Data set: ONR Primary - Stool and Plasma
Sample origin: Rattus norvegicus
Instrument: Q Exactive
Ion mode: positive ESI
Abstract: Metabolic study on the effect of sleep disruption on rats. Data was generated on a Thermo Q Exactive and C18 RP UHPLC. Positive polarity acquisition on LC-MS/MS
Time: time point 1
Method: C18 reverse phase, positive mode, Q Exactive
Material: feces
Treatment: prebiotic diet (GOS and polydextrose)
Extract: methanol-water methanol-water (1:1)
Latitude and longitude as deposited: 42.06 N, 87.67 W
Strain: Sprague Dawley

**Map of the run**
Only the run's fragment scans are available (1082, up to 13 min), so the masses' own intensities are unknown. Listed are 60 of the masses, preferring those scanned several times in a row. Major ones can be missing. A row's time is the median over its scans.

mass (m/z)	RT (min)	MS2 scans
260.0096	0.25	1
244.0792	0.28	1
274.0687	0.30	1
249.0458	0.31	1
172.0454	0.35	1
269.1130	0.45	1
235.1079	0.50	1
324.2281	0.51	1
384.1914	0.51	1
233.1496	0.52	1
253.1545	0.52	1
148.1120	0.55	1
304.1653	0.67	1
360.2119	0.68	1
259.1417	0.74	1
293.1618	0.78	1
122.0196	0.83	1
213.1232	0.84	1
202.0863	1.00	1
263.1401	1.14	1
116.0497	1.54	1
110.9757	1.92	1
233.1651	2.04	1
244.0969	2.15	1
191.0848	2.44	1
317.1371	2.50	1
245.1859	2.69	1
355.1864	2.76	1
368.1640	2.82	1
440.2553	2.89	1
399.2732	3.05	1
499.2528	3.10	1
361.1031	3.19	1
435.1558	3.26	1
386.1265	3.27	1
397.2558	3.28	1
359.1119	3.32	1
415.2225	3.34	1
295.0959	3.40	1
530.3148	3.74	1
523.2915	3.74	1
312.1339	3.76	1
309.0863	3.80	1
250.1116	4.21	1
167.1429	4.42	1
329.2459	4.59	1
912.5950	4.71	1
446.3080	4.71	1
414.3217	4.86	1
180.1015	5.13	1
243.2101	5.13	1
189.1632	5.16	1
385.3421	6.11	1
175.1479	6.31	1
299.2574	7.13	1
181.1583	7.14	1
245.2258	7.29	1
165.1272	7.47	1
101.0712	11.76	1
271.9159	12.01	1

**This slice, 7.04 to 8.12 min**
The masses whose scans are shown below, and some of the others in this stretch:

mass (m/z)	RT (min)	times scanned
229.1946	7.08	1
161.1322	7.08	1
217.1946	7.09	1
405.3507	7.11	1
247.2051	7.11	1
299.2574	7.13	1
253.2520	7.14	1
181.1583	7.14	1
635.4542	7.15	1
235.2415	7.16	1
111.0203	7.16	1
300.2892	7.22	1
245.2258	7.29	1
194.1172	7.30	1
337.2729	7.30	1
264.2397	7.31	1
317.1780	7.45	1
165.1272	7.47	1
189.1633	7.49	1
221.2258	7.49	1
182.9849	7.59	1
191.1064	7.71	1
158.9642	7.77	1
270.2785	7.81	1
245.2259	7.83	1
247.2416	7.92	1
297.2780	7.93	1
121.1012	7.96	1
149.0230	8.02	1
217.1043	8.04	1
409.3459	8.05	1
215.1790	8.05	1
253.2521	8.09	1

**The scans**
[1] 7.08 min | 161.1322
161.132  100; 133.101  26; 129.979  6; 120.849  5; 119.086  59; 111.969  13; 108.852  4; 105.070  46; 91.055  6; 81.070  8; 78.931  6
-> Ion formula C12H17+; adduct and structure open.
Candidates for C12H18O [M+H-H2O]+, with the chance of each:
  CC1(C)C2CC=C(C3(O)CC3)C1C2, p=6%
  2-ethenyl-6-ethylidenebicyclo[2.2.2]octan-2-ol, C=CC1(O)CC2CCC1C(=CC)C2, p=6%
  not listed, p=88%
Peak formulas, by exact mass:
  81.070: C6H9+ loss of C6H8
  91.055: C7H7+ loss of C5H10
  105.070: C8H9+ loss of C4H8
  119.086: C9H11+ loss of C3H6
  133.101: C10H13+ loss of C2H4
  161.132: C12H17+ (precursor)

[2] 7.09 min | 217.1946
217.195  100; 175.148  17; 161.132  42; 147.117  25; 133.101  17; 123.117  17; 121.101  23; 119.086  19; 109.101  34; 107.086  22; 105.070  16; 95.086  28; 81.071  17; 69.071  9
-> Ion formula C16H25+; adduct and structure open.
Peak formulas, by exact mass:
  69.071: C5H9+ loss of C11H16
  81.071: C6H9+ loss of C10H16
  95.086: C7H11+ loss of C9H14
  105.070: C8H9+ loss of C8H16
  107.086: C8H11+ loss of C8H14
  109.101: C8H13+ loss of C8H12
  119.086: C9H11+ loss of C7H14
  121.101: C9H13+ loss of C7H12
  123.117: C9H15+ loss of C7H10
  133.101: C10H13+ loss of C6H12
  147.117: C11H15+ loss of C5H10
  161.132: C12H17+ loss of C4H8
  175.148: C13H19+ loss of C3H6
  217.195: C16H25+ (precursor)

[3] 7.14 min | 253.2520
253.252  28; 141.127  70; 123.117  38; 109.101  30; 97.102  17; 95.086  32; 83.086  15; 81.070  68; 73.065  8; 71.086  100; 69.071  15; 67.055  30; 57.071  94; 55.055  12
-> Ion formula C17H33O+; adduct and structure open. Class: Fatty Acyls.
Peak formulas, by exact mass:
  55.055: C4H7+ loss of C13H26O
  57.071: C4H9+ loss of C13H24O
  67.055: C5H7+ loss of C12H26O
  69.071: C5H9+ loss of C12H24O
  71.086: C5H11+ loss of C12H22O
  73.065: C4H9O+ loss of C13H24
  81.070: C6H9+ loss of C11H24O
  83.086: C6H11+ loss of C11H22O
  95.086: C7H11+ loss of C10H22O
  97.102: C7H13+ loss of C10H20O
  109.101: C8H13+ loss of C9H20O
  123.117: C9H15+ loss of C8H18O
  141.127: C9H17O+ loss of C8H16
  253.252: C17H33O+ (precursor)

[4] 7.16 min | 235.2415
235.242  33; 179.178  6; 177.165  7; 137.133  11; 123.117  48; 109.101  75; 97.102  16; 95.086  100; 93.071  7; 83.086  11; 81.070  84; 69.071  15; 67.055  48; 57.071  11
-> Ion formula C17H31+; adduct and structure open.
Candidates, with the chance of each:
  heptadeca-8,10-dien-7-ol, CCCCCCC=CC=CC(O)CCCCCC as [M+H-H2O]+, p=12%
  heptadeca-9,11-dien-8-ol, CCCCCC=CC=CC(O)CCCCCCC as [M+H-H2O]+, p=12%
  heptadeca-7,9-dien-6-ol, CCCCCCCC=CC=CC(O)CCCCC as [M+H-H2O]+, p=12%
  3Z,6Z,9Z-Heptadecatriene, CCC=CCC=CCC=CCCCCCCC as [M+H]+, p=8%
  not listed, p=56%
Peak formulas, by exact mass:
  57.071: C4H9+ loss of C13H22
  67.055: C5H7+ loss of C12H24
  69.071: C5H9+ loss of C12H22
  81.070: C6H9+ loss of C11H22
  83.086: C6H11+ loss of C11H20
  93.071: C7H9+ loss of C10H22
  95.086: C7H11+ loss of C10H20
  97.102: C7H13+ loss of C10H18
  109.101: C8H13+ loss of C9H18
  123.117: C9H15+ loss of C8H16
  137.133: C10H17+ loss of C7H14
  177.165: C13H21+ loss of C4H10
  235.242: C17H31+ (precursor)

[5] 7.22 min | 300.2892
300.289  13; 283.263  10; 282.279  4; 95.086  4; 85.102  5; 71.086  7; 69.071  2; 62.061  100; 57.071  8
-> Level 2: Palmitoylethanolamide | C18H37NO2 | [M+H]+ | CCCCCCCCCCCCCCCC(=O)NCCO Lipid shorthand: NAE 16:0. The spectrum does not place double bonds or branches.
Peak formulas, by exact mass:
  57.071: C4H9+
  62.061: C2H8NO+
  69.071: C5H9+
  71.086: C5H11+
  85.102: C6H13+
  95.086: C7H11+
  282.279: C18H36NO+ loss of H2O
  283.263: C18H35O2+ loss of NH3
  300.289: C18H38NO2+ (precursor)

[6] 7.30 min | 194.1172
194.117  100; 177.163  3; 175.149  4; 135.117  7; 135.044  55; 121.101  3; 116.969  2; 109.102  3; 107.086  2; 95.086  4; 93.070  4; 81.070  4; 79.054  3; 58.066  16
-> Ion formula C11H16NO2+; adduct and structure open.
Peak formulas, by exact mass:
  58.066: C3H8N+ loss of C8H8O2
  79.054: C6H7+ loss of C5H9NO2
  81.070: C6H9+ loss of C5H7NO2
  93.070: C7H9+ loss of C4H7NO2
  95.086: C7H11+ loss of C4H5NO2
  107.086: C8H11+ loss of C3H5NO2
  109.102: C8H13+ loss of C3H3NO2
  121.101: C9H13+ loss of C2H3NO2
  135.044: C8H7O2+ loss of C3H9N
  135.117: C10H15+ loss of CHNO2
  194.117: C11H16NO2+ (precursor)

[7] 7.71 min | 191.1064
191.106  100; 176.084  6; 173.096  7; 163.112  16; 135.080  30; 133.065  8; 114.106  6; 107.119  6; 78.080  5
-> Ion formula C12H15O2+; adduct and structure open.
Peak formulas, by exact mass:
  133.065: C9H9O+ loss of C3H6O
  135.080: C9H11O+ loss of C3H4O
  163.112: C11H15O+ loss of CO
  173.096: C12H13O+ loss of H2O
  176.084: C11H12O2+•
  191.106: C12H15O2+ (precursor)

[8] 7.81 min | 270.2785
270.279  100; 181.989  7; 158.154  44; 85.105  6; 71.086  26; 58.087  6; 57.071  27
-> Ion C17H36NO+, likely [M+H]+ of C17H35NO; structure open.
Candidates for C17H35NO [M+H]+, with the chance of each:
  N,N-bis(2-ethylhexyl)formamide, CCCCC(CC)CN(C=O)CC(CC)CCCC, p=28%
  N,N-dioctylformamide, CCCCCCCCN(C=O)CCCCCCCC, p=6%
  N-octylnonanamide, CCCCCCCCNC(=O)CCCCCCCC, p=4%
  not listed, p=62%
Peak formulas, by exact mass:
  57.071: C4H9+
  71.086: C5H11+ loss of C12H25NO
  158.154: C9H20NO+ loss of C8H16
  270.279: C17H36NO+ (precursor)

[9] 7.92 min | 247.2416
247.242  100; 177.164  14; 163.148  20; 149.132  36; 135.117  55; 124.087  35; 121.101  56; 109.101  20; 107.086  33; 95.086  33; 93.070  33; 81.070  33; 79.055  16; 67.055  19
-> Ion formula C18H31+; adduct and structure open.
Peak formulas, by exact mass:
  67.055: C5H7+ loss of C13H24
  79.055: C6H7+ loss of C12H24
  81.070: C6H9+ loss of C12H22
  93.070: C7H9+ loss of C11H22
  95.086: C7H11+ loss of C11H20
  107.086: C8H11+ loss of C10H20
  109.101: C8H13+ loss of C10H18
  121.101: C9H13+ loss of C9H18
  135.117: C10H15+ loss of C8H16
  149.132: C11H17+ loss of C7H14
  163.148: C12H19+ loss of C6H12
  177.164: C13H21+ loss of C5H10
  247.242: C18H31+ (precursor)

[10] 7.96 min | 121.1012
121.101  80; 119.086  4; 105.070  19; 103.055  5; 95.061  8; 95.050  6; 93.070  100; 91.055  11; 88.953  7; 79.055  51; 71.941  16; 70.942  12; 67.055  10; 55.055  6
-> Ion formula C9H13+; adduct and structure open.
Peak formulas, by exact mass:
  55.055: C4H7+ loss of C5H6
  67.055: C5H7+ loss of C4H6
  79.055: C6H7+ loss of C3H6
  91.055: C7H7+ loss of C2H6
  93.070: C7H9+ loss of C2H4
  105.070: C8H9+ loss of CH4
  121.101: C9H13+ (precursor)

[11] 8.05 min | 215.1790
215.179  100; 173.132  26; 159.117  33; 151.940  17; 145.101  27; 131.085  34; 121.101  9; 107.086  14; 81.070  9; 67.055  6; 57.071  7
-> Ion formula C16H23+; adduct and structure open.
Peak formulas, by exact mass:
  57.071: C4H9+ loss of C12H14
  67.055: C5H7+ loss of C11H16
  81.070: C6H9+ loss of C10H14
  107.086: C8H11+ loss of C8H12
  121.101: C9H13+ loss of C7H10
  131.085: C10H11+ loss of C6H12
  145.101: C11H13+ loss of C5H10
  159.117: C12H15+ loss of C4H8
  173.132: C13H17+ loss of C3H6
  215.179: C16H23+ (precursor)

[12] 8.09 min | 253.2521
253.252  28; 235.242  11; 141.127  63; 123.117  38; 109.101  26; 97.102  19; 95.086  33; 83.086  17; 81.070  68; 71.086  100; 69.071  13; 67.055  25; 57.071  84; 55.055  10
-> Ion formula C17H33O+; adduct and structure open. Class: Fatty Acyls.
Peak formulas, by exact mass:
  55.055: C4H7+ loss of C13H26O
  57.071: C4H9+ loss of C13H24O
  67.055: C5H7+ loss of C12H26O
  69.071: C5H9+ loss of C12H24O
  71.086: C5H11+ loss of C12H22O
  81.070: C6H9+ loss of C11H24O
  83.086: C6H11+ loss of C11H22O
  95.086: C7H11+ loss of C10H22O
  97.102: C7H13+ loss of C10H20O
  109.101: C8H13+ loss of C9H20O
  123.117: C9H15+ loss of C8H18O
  141.127: C9H17O+ loss of C8H16
  235.242: C17H31+ loss of H2O
  253.252: C17H33O+ (precursor)

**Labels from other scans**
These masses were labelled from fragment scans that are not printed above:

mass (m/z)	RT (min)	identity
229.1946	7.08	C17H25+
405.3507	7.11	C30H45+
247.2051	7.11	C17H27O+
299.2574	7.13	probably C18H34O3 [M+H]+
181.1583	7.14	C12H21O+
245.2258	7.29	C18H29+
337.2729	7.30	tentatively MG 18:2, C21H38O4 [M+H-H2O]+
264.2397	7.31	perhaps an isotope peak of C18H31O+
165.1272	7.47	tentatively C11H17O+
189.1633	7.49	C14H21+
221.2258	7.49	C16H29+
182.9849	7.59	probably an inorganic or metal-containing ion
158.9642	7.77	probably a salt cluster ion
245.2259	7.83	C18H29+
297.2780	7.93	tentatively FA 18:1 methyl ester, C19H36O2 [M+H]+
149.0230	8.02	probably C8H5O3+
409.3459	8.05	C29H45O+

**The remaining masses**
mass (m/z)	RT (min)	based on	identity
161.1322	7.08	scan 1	C12H17+
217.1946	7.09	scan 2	C16H25+
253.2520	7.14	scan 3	C17H33O+
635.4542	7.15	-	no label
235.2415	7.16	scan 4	C17H31+
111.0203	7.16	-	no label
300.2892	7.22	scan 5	putatively Palmitoylethanolamide or an isomer, C18H37NO2 [M+H]+
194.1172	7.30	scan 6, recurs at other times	C11H16NO2+ (perhaps background, or a peak's tail)
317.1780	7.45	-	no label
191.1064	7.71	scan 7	C12H15O2+
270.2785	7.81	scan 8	probably C17H35NO [M+H]+
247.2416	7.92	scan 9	C18H31+
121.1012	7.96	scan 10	C9H13+
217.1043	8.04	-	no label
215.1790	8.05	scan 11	C16H23+
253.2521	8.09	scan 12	C17H33O+